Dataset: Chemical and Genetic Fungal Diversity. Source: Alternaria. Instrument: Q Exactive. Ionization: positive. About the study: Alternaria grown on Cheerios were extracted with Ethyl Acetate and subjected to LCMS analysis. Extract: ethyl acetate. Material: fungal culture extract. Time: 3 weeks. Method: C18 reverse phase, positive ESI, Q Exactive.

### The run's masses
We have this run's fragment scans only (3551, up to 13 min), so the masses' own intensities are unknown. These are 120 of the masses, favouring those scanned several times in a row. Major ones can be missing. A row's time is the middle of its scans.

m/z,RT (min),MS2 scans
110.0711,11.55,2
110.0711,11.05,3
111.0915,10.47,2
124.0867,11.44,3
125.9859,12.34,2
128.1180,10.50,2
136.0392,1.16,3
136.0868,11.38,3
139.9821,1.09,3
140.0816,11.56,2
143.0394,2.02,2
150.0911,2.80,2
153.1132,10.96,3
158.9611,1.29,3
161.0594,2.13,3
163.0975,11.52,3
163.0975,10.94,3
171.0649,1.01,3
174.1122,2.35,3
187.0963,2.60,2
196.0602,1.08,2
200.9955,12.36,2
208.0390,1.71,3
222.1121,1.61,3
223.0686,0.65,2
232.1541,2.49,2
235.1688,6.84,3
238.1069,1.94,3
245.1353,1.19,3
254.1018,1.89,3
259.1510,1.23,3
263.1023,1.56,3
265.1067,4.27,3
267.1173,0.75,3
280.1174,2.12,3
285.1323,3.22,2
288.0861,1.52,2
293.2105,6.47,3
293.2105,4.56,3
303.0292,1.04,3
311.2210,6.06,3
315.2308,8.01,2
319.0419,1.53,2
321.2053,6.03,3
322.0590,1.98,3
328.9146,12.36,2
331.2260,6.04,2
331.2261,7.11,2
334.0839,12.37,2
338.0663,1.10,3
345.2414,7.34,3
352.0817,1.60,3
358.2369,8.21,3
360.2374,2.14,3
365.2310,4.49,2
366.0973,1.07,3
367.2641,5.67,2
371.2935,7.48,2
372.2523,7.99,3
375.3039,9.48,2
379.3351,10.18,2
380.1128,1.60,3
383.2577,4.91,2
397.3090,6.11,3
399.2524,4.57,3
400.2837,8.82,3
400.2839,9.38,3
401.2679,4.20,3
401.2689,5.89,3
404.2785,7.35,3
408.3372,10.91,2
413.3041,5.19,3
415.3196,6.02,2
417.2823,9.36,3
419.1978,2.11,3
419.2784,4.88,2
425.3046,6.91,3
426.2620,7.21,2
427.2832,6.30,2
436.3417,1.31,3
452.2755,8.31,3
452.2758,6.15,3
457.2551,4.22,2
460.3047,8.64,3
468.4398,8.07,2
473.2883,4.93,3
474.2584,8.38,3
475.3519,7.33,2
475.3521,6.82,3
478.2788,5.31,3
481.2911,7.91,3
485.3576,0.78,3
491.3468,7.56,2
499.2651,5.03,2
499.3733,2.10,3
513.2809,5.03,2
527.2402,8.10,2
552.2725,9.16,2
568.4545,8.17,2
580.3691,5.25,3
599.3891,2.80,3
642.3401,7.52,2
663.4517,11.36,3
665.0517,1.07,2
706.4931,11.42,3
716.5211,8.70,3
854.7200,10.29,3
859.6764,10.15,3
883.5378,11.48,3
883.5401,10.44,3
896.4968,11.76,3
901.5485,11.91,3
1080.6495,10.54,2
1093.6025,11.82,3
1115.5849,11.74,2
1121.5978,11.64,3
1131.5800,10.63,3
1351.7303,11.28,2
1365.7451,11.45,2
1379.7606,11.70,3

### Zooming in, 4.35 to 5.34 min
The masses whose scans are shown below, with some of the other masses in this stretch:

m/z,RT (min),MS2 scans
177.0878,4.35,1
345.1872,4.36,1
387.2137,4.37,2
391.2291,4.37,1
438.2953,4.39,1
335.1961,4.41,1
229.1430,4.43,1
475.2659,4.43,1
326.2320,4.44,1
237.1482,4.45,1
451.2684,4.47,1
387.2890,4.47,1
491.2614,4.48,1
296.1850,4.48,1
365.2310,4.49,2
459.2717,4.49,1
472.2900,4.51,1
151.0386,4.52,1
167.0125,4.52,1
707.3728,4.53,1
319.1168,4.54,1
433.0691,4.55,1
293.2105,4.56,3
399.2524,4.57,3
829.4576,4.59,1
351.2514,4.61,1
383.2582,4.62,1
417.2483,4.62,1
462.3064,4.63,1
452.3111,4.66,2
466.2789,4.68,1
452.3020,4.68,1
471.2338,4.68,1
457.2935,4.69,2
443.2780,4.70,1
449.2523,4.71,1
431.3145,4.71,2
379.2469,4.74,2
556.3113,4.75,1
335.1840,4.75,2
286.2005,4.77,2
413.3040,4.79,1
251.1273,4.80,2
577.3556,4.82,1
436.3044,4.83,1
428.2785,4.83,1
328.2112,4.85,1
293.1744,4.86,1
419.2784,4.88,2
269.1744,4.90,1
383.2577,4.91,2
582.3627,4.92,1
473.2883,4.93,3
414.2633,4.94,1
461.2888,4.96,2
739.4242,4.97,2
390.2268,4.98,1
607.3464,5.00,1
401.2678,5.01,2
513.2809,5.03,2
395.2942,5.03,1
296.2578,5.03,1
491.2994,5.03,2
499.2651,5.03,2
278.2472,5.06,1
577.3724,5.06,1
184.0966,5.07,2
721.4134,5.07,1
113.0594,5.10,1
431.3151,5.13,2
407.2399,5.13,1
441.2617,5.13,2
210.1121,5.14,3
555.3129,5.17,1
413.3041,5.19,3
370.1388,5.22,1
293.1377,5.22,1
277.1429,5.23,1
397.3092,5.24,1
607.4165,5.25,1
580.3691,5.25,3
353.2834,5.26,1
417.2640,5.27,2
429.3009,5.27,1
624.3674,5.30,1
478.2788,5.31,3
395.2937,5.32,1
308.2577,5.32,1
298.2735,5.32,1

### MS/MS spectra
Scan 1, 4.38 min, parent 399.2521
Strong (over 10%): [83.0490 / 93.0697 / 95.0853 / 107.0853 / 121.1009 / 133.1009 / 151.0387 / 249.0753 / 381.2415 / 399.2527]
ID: The ion is C25H35O4+. Confidence 1.00.
Assigned peaks: 399.2527 = C25H35O4+ precursor | 381.2415 = C25H33O3+ (H2O lost) | 151.0387 = C8H7O3+ | 133.1009 = C10H13+ | 121.1009 = C9H13+ | 107.0853 = C8H11+ | 95.0853 = C7H11+ | 93.0697 = C7H9+ | 83.0490 = C5H7O+

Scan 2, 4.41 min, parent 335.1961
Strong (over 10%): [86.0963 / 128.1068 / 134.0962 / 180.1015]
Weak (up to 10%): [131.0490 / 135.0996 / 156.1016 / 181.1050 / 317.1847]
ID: Likely formula C18H26N2O4 ([M+H]+, ion C18H27N2O4+). Confidence 1.00. Class: Carboxylic acids and derivatives.
Chance of each structure for C18H26N2O4 [M+H]+: Simplicilliumtide H, CCC(C)C(NC(C)=O)C(=O)N(C)C(Cc1ccccc1)C(=O)O: 0.24 | CC(=O)NC(CC(C)C)C(=O)N(C)C(Cc1ccccc1)C(=O)O (in silico): 0.06 | other: 0.70
Assigned peaks: 180.1015 = C10H14NO2+ | 134.0962 = C9H12N+ | 128.1068 = C7H14NO+ | 86.0963 = C5H12N+

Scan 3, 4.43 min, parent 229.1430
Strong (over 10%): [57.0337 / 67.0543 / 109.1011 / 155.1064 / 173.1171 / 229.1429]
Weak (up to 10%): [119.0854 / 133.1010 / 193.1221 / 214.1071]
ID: Likely formula C12H20O4 ([M+H]+, ion C12H21O4+). Confidence 0.93.
Assigned peaks: 229.1429 = C12H21O4+ precursor | 193.1221 = C12H17O2+ (2 H2O lost) | 173.1171 = C9H17O3+ (C3H4O lost) | 155.1064 = C9H15O2+ (C3H6O2 lost) | 133.1010 = C10H13+ | 119.0854 = C9H11+ | 109.1011 = C8H13+ | 67.0543 = C5H7+ | 57.0337 = C3H5O+

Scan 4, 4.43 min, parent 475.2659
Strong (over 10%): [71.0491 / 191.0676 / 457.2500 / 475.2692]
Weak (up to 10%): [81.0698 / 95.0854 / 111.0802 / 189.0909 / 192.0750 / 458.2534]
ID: Ion formula probably C27H39O7+. A better scan would help confirm this. Confidence 0.83.
Assigned peaks: 475.2692 = C27H39O7+ precursor | 189.0909 = C12H13O2+ | 111.0802 = C7H11O+ | 95.0854 = C7H11+ | 81.0698 = C6H9+ | 71.0491 = C4H7O+

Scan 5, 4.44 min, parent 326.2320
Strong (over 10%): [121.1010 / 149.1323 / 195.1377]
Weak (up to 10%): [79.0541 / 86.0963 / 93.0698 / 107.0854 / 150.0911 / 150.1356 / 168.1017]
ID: The ion is C18H32NO4+. Confidence 1.00.
Assigned peaks: 195.1377 = C12H19O2+ | 168.1017 = C9H14NO2+ | 150.0911 = C9H12NO+ | 149.1323 = C11H17+ | 121.1010 = C9H13+ | 107.0854 = C8H11+ | 93.0698 = C7H9+ | 86.0963 = C5H12N+ | 79.0541 = C6H7+

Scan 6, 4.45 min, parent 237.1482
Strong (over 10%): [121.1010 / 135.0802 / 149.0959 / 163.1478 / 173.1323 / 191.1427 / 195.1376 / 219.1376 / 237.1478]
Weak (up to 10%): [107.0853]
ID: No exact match. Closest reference: Terrecyclic Acid, C=C1C(=O)CC2C3CCC(C(=O)O)C12CC3(C)C ([M+H]+ 249.1485), shifted by -12.0000 (-C). Ion C14H21O3+, neutral C14H20O3. The link is tentative.
Assigned peaks: 237.1478 = C14H21O3+ precursor | 219.1376 = C14H19O2+ (H2O lost) | 195.1376 = C12H19O2+ (C2H2O lost) | 191.1427 = C13H19O+ (CH2O2 lost) | 173.1323 = C13H17+ (CH2O2 + H2O lost) | 163.1478 = C12H19+ (C2H2O3 lost) | 149.0959 = C10H13O+ (C4H8O2 lost) | 135.0802 = C9H11O+ | 121.1010 = C9H13+ | 107.0853 = C8H11+

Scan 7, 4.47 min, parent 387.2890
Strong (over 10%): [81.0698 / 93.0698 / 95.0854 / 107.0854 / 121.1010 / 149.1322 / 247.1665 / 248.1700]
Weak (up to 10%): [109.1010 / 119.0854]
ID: Ion formula probably C25H39O3+. Confidence 0.86.
Assigned peaks: 149.1322 = C11H17+ | 121.1010 = C9H13+ | 119.0854 = C9H11+ | 109.1010 = C8H13+ | 107.0854 = C8H11+ | 95.0854 = C7H11+ | 93.0698 = C7H9+ | 81.0698 = C6H9+

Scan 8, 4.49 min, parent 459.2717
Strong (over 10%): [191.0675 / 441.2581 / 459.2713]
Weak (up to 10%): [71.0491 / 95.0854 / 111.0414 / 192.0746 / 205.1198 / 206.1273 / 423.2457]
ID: Likely formula C25H40O6 ([M+Na]+, ion C25H40NaO6+). Confidence 0.82.
Assigned peaks: 459.2713 = C25H40NaO6+ precursor | 205.1198 = C11H18NaO2+ | 191.0675 = C9H12NaO3+ | 111.0414 = C4H8NaO2+ | 95.0854 = C7H11+ | 71.0491 = C4H7O+

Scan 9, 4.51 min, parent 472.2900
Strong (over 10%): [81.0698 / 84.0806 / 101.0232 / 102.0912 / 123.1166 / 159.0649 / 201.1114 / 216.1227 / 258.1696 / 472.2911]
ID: Ion formula probably C24H42NO8+. A better scan would help confirm this. Confidence 0.77.
Assigned peaks: 472.2911 = C24H42NO8+ precursor | 258.1696 = C13H24NO4+ | 216.1227 = C10H18NO4+ | 201.1114 = C10H17O4+ | 159.0649 = C7H11O4+ | 123.1166 = C9H15+ | 102.0912 = C5H12NO+ | 101.0232 = C4H5O3+ | 84.0806 = C5H10N+ | 81.0698 = C6H9+

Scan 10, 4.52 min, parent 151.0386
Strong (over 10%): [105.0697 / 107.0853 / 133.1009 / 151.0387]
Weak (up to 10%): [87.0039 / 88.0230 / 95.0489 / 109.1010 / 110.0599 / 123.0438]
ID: The ion is C8H7O3+. A better scan would help confirm this.

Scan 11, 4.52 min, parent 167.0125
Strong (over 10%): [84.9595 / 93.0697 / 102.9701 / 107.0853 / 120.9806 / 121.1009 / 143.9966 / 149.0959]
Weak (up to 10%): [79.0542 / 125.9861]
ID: Likely inorganic or metal-containing ion. A better scan would help confirm this. Confidence 0.78.

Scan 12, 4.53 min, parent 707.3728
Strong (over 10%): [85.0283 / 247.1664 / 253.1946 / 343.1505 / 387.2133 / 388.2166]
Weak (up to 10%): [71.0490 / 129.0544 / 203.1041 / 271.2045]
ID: Low-mass fragments fit 129.0544 C6H9O3+, 85.0283 C4H5O2+, 71.0490 C4H7O+.

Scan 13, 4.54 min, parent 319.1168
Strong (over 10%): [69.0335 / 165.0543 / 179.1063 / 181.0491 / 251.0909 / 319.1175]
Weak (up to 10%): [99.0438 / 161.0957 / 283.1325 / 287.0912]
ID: [M+H]+ of Dechlorogriseofulvin (C17H18O6); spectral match. COC1=CC(=O)CC(C)C12Oc1cc(OC)cc(OC)c1C2=O.
Assigned peaks: 319.1175 = C17H19O6+ precursor | 287.0912 = C16H15O5+ (CH4O lost) | 251.0909 = C13H15O5+ (C4H4O lost) | 181.0491 = C9H9O4+ | 165.0543 = C9H9O3+ | 99.0438 = C5H7O2+ | 69.0335 = C4H5O+

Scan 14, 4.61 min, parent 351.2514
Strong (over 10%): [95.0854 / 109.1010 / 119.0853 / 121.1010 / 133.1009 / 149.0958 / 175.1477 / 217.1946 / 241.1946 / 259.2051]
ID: Level 3: related to MG 18:3, with -H2 (-2.0157 Da). Formula C21H34O4, [M+H]+. Treat the relationship as a lead only.
Assigned peaks: 259.2051 = C18H27O+ (C3H8O3 lost) | 241.1946 = C18H25+ | 175.1477 = C13H19+ | 133.1009 = C10H13+ | 121.1010 = C9H13+ | 119.0853 = C9H11+ | 109.1010 = C8H13+ | 95.0854 = C7H11+

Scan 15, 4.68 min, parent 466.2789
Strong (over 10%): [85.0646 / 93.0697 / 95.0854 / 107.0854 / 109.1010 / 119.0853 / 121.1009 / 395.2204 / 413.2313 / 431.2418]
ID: The ion is C25H40NO7+. Confidence 0.97.
Assigned peaks: 431.2418 = C25H35O6+ (H2O + NH3 lost) | 413.2313 = C25H33O5+ (2 H2O + NH3 lost) | 395.2204 = C25H31O4+ | 121.1009 = C9H13+ | 119.0853 = C9H11+ | 109.1010 = C8H13+ | 107.0854 = C8H11+ | 95.0854 = C7H11+ | 93.0697 = C7H9+ | 85.0646 = C5H9O+

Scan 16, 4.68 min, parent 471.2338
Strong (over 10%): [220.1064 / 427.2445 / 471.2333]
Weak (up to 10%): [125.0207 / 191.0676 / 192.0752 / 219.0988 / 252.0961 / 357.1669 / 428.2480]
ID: Likely formula C25H36O7 ([M+Na]+, ion C25H36NaO7+). Confidence 0.99.
Assigned peaks: 471.2333 = C25H36NaO7+ precursor | 427.2445 = C24H36NaO5+ (CO2 lost) | 357.1669 = C19H26NaO5+ | 219.0988 = C11H16NaO3+ | 191.0676 = C9H12NaO3+ | 125.0207 = C4H6NaO3+

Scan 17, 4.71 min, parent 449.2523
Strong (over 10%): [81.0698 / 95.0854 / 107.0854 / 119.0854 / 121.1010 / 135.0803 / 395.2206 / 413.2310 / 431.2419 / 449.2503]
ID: Comes out with scan 16, and together they fit one molecule, C25H36O7, as [M+Na]+ there and [M+H]+ here. That would make the ion C25H37O7+.
Assigned peaks: 449.2503 = C25H37O7+ precursor | 431.2419 = C25H35O6+ (H2O lost) | 413.2310 = C25H33O5+ (2 H2O lost) | 395.2206 = C25H31O4+ (3 H2O lost) | 135.0803 = C9H11O+ | 121.1010 = C9H13+ | 119.0854 = C9H11+ | 107.0854 = C8H11+ | 95.0854 = C7H11+ | 81.0698 = C6H9+

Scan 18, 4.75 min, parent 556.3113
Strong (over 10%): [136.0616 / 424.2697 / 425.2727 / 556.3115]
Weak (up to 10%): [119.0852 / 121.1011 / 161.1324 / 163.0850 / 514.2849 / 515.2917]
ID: Mass differences fit C5H8O4 to 424.2697. Low-mass fragments fit 136.0616 C5H6N5+.

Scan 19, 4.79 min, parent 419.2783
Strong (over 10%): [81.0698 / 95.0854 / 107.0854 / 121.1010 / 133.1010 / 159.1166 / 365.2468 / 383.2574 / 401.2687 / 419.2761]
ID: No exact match. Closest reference: cholic acid, CC(CCC(=O)O)C1CCC2C3C(O)CC4CC(O)CCC4(C)C3CC(O)C12C ([M+H-H2O]+ 391.2843), shifted by +27.9949 (+CO). That gives C25H39O5+. The scaffold is a hypothesis.
Assigned peaks: 419.2761 = C25H39O5+ precursor | 401.2687 = C25H37O4+ (H2O lost) | 383.2574 = C25H35O3+ (2 H2O lost) | 365.2468 = C25H33O2+ (3 H2O lost) | 159.1166 = C12H15+ | 133.1010 = C10H13+ | 121.1010 = C9H13+ | 107.0854 = C8H11+ | 95.0854 = C7H11+ | 81.0698 = C6H9+

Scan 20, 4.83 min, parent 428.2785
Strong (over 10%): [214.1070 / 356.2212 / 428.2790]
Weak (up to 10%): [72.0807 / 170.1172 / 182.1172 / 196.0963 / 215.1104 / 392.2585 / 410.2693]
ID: Level 3: related to the [M+H]+ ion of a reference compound, CCC(C)c1c(O)c(C(=O)C2C3C(C)CC(C)CC3C=CC2C2(C)OC2C)c(O)n1C, with -H2 (-2.0157 Da). Ion C26H38NO4+, neutral C26H37NO4. Probably two fewer hydrogens (one more ring or double bond); the site is not known. The link is tentative.
Assigned peaks: 428.2790 = C26H38NO4+ precursor | 410.2693 = C26H36NO3+ (H2O lost) | 392.2585 = C26H34NO2+ (2 H2O lost) | 356.2212 = C22H30NO3+ (C4H8O lost) | 214.1070 = C10H16NO4+ | 196.0963 = C10H14NO3+ | 182.1172 = C10H16NO2+ | 170.1172 = C9H16NO2+

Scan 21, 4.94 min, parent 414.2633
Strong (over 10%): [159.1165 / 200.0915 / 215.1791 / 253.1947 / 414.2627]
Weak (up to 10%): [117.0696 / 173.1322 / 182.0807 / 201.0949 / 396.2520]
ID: The ion is C25H36NO4+. Confidence 1.00.
Assigned peaks: 414.2627 = C25H36NO4+ precursor | 396.2520 = C25H34NO3+ (H2O lost) | 253.1947 = C19H25+ | 215.1791 = C16H23+ | 200.0915 = C9H14NO4+ | 182.0807 = C9H12NO3+ | 173.1322 = C13H17+ | 159.1165 = C12H15+ | 117.0696 = C9H9+

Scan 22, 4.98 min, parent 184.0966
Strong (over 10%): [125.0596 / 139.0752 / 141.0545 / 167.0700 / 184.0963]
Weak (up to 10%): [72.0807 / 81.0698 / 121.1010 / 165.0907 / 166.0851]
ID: Likely formula C9H13NO3 ([M+H]+, ion C9H14NO3+). Confidence 0.92.
Chance of each structure for C9H13NO3 [M+H]+: 3-Aipta, CC(=O)C1=C(O)C(C(C)C)NC1=O: 0.20 | other: 0.80
Assigned peaks: 184.0963 = C9H14NO3+ precursor | 167.0700 = C9H11O3+ (NH3 lost) | 166.0851 = C9H12NO2+ (H2O lost) | 141.0545 = C7H9O3+ (C2H5N lost) | 139.0752 = C8H11O2+ (CH3NO lost) | 125.0596 = C7H9O2+ (C2H5NO lost) | 81.0698 = C6H9+ | 72.0807 = C4H10N+

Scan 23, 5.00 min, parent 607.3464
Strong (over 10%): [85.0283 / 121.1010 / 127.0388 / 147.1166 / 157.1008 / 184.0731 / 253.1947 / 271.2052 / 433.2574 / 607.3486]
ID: The ion is C33H51O10+. Confidence 1.00.
Assigned peaks: 607.3486 = C33H51O10+ precursor | 433.2574 = C25H37O6+ | 271.2052 = C19H27O+ | 253.1947 = C19H25+ | 157.1008 = C12H13+ | 147.1166 = C11H15+ | 127.0388 = C6H7O3+ | 121.1010 = C9H13+ | 85.0283 = C4H5O2+

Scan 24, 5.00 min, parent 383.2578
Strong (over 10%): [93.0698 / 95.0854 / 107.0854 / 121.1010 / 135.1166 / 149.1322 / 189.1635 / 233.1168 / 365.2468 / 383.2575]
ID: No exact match. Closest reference: terpestacin, CC1=CCC2(C)C(=O)C(O)=C(C(C)CO)C2CC=C(C)C(O)CCC(C)=CCC1 ([M+H-H2O]+ 385.2737), shifted by -2.0157 (-H2). That gives C25H35O3+. The formula is firmer than the structure.
Assigned peaks: 383.2575 = C25H35O3+ precursor | 365.2468 = C25H33O2+ (H2O lost) | 189.1635 = C14H21+ | 149.1322 = C11H17+ | 135.1166 = C10H15+ | 121.1010 = C9H13+ | 107.0854 = C8H11+ | 95.0854 = C7H11+ | 93.0698 = C7H9+

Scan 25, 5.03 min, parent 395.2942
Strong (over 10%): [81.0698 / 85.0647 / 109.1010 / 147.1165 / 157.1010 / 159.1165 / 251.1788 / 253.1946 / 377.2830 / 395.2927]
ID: The ion is C27H39O2+. Confidence 1.00.
Assigned peaks: 395.2927 = C27H39O2+ precursor | 377.2830 = C27H37O+ (H2O lost) | 253.1946 = C19H25+ | 251.1788 = C19H23+ | 159.1165 = C12H15+ | 157.1010 = C12H13+ | 147.1165 = C11H15+ | 109.1010 = C8H13+ | 85.0647 = C5H9O+ | 81.0698 = C6H9+

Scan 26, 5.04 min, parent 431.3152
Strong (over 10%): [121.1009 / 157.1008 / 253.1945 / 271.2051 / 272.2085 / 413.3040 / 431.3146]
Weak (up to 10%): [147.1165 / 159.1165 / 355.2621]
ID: The ion is C27H43O4+. Confidence 1.00.
Assigned peaks: 431.3146 = C27H43O4+ precursor | 413.3040 = C27H41O3+ (H2O lost) | 355.2621 = C24H35O2+ (C3H8O2 lost) | 271.2051 = C19H27O+ | 253.1945 = C19H25+ | 159.1165 = C12H15+ | 157.1008 = C12H13+ | 147.1165 = C11H15+ | 121.1009 = C9H13+

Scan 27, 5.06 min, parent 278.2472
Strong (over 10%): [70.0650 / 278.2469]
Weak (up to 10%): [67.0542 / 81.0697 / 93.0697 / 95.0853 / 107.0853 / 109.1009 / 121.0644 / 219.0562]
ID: The ion is C18H32NO+. Confidence 0.98.
Assigned peaks: 278.2469 = C18H32NO+ precursor | 121.0644 = C8H9O+ | 109.1009 = C8H13+ | 107.0853 = C8H11+ | 95.0853 = C7H11+ | 93.0697 = C7H9+ | 81.0697 = C6H9+ | 70.0650 = C4H8N+ | 67.0542 = C5H7+

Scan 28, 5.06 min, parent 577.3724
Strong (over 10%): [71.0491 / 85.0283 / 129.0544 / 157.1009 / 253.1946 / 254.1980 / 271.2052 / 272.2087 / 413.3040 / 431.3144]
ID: Likely formula C33H52O8 ([M+H]+, ion C33H53O8+). Confidence 0.98. Class: Steroids and steroid derivatives.
Assigned peaks: 431.3144 = C27H43O4+ | 413.3040 = C27H41O3+ | 271.2052 = C19H27O+ | 253.1946 = C19H25+ | 157.1009 = C12H13+ | 129.0544 = C6H9O3+ | 85.0283 = C4H5O2+ | 71.0491 = C4H7O+

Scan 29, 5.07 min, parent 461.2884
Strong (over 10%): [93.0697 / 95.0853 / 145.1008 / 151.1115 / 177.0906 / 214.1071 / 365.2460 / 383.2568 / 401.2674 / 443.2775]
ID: The ion is C27H41O6+. Confidence 1.00.
Assigned peaks: 443.2775 = C27H39O5+ (H2O lost) | 401.2674 = C25H37O4+ (C2H4O2 lost) | 383.2568 = C25H35O3+ (C2H6O3 lost) | 365.2460 = C25H33O2+ | 177.0906 = C11H13O2+ | 151.1115 = C10H15O+ | 145.1008 = C11H13+ | 95.0853 = C7H11+ | 93.0697 = C7H9+

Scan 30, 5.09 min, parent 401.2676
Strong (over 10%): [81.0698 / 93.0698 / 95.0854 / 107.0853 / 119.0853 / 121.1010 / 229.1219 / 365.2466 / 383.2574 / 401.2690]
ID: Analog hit: terpestacin | CC1=CCC2(C)C(=O)C(O)=C(C(C)CO)C2CC=C(C)C(O)CCC(C)=CCC1 | [M+H-H2O]+ | delta +15.9949 | +O. Ion formula C25H37O4+. Reads as an extra oxygen (hydroxylated or oxidized form). The link is tentative.
Assigned peaks: 401.2690 = C25H37O4+ precursor | 383.2574 = C25H35O3+ (H2O lost) | 365.2466 = C25H33O2+ (2 H2O lost) | 229.1219 = C15H17O2+ | 121.1010 = C9H13+ | 119.0853 = C9H11+ | 107.0853 = C8H11+ | 95.0854 = C7H11+ | 93.0698 = C7H9+ | 81.0698 = C6H9+

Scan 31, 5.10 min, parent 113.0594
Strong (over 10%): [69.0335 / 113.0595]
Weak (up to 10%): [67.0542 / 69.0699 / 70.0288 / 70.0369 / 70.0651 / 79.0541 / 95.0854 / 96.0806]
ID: The ion is C6H9O2+. Confidence 1.00.
Chance of each structure for C6H10O3 [M+H-H2O]+: (Hydroxyethyl)methacrylate, C=C(C)C(=O)OCCO: 0.39 | other: 0.61
Assigned peaks: 113.0595 = C6H9O2+ precursor | 69.0699 = C5H9+ (CO2 lost) | 69.0335 = C4H5O+ (C2H4O lost)

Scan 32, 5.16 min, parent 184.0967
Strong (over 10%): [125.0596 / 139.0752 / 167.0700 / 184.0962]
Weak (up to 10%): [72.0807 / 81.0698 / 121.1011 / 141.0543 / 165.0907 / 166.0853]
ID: Likely formula C9H13NO3 ([M+H]+, ion C9H14NO3+). Confidence 0.92.
Chance of each structure for C9H13NO3 [M+H]+: 3-Aipta, CC(=O)C1=C(O)C(C(C)C)NC1=O: 0.20 | other: 0.80
Assigned peaks: 184.0962 = C9H14NO3+ precursor | 167.0700 = C9H11O3+ (NH3 lost) | 166.0853 = C9H12NO2+ (H2O lost) | 141.0543 = C7H9O3+ (C2H5N lost) | 139.0752 = C8H11O2+ (CH3NO lost) | 125.0596 = C7H9O2+ (C2H5NO lost) | 81.0698 = C6H9+ | 72.0807 = C4H10N+

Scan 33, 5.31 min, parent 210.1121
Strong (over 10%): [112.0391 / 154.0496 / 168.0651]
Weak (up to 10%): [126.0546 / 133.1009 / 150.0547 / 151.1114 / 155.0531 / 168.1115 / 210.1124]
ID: Likely formula C11H15NO3 ([M+H]+, ion C11H16NO3+). Confidence 0.88.
Assigned peaks: 210.1124 = C11H16NO3+ precursor | 168.0651 = C8H10NO3+ (C3H6 lost) | 154.0496 = C7H8NO3+ (C4H8 lost) | 112.0391 = C5H6NO2+ (C6H10O lost)

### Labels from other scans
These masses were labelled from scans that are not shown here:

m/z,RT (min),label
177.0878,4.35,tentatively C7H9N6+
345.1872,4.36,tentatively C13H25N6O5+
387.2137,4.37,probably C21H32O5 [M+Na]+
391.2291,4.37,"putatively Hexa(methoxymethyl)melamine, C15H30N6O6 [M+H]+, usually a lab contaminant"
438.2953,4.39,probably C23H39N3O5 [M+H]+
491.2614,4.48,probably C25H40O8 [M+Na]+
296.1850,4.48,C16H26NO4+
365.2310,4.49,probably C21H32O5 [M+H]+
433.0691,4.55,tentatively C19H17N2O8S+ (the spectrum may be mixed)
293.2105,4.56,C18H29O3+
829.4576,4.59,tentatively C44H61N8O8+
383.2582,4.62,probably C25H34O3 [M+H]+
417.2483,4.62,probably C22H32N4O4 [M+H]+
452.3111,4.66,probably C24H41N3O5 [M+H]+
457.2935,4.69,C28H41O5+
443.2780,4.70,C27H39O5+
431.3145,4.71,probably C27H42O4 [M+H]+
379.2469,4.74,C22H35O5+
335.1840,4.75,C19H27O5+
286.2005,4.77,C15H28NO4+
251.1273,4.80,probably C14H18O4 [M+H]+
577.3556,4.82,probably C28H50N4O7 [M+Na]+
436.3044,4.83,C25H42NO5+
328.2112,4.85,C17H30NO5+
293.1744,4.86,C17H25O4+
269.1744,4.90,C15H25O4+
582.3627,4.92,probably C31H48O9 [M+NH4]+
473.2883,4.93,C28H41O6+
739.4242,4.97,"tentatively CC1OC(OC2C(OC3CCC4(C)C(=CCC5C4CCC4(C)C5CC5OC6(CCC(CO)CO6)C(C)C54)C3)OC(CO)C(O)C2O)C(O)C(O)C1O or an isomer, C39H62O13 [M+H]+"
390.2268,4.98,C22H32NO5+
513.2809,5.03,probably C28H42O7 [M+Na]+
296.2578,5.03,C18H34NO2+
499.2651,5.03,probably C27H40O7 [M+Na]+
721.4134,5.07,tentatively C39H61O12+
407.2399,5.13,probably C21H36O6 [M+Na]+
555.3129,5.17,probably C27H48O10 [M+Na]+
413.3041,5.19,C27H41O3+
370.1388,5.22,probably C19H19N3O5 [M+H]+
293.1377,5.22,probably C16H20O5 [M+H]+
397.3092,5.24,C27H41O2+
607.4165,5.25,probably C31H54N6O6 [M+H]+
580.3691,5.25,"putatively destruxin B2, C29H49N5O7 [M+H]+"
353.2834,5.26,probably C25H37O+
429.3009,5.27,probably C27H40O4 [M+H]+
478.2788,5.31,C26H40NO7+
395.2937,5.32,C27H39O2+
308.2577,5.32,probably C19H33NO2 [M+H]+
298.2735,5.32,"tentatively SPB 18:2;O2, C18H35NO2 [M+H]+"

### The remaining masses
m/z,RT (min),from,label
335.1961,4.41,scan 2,probably C18H26N2O4 [M+H]+
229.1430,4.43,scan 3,probably C12H20O4 [M+H]+
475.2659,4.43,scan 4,tentatively C27H39O7+
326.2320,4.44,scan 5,C18H32NO4+
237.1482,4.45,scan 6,probably C14H20O3 [M+H]+
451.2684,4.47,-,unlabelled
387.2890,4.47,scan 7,tentatively C25H39O3+
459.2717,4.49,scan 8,probably C25H40O6 [M+Na]+
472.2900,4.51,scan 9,tentatively C24H42NO8+
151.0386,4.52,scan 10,probably C8H7O3+
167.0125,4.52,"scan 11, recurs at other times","probably an inorganic or metal-containing ion (perhaps background, or a peak's tail)"
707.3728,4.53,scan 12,unlabelled
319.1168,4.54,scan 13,"putatively Dechlorogriseofulvin, C17H18O6 [M+H]+"
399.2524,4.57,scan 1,C25H35O4+
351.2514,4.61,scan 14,probably C21H34O4 [M+H]+
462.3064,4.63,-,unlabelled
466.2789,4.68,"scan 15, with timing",probably [M+NH4]+ of the molecule that gives 471.2338 (C25H36O7)
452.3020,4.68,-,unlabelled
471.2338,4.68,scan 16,probably C25H36O7 [M+Na]+
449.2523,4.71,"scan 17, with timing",probably [M+H]+ of the molecule that gives 471.2338 (C25H36O7)
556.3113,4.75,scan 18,unlabelled
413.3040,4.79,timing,probably [M+H-H2O]+ of the molecule that gives 431.3145 (C27H42O4)
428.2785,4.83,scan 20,probably C26H37NO4 [M+H]+
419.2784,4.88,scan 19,C25H39O5+
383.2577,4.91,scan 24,C25H35O3+
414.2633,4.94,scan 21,C25H36NO4+
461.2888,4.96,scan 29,C27H41O6+
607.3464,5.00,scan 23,C33H51O10+
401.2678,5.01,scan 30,C25H37O4+
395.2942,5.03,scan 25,C27H39O2+
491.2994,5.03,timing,probably [M+H]+ of the molecule that gives 513.2809 (C28H42O7)
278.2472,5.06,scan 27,C18H32NO+
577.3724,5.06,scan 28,probably C33H52O8 [M+H]+
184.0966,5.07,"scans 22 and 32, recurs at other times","probably C9H13NO3 [M+H]+ (perhaps background, or a peak's tail)"
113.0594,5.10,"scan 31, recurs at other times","C6H9O2+ (perhaps background, or a peak's tail)"
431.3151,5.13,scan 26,C27H43O4+
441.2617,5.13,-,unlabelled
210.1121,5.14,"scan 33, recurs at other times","probably C11H15NO3 [M+H]+ (perhaps background, or a peak's tail)"
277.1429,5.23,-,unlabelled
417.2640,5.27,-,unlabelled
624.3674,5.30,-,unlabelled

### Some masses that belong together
- At 4.68 min, 3 masses probably come from one molecule, C25H36O7: 471.2338 [M+Na]+, 449.2523 [M+H]+ and 466.2789 [M+NH4]+.
- At 4.71 min, 2 masses probably come from one molecule, C27H42O4: 431.3145 [M+H]+ and 413.3040 [M+H-H2O]+.
- At 5.03 min, 2 masses probably come from one molecule, C28H42O7: 513.2809 [M+Na]+ and 491.2994 [M+H]+.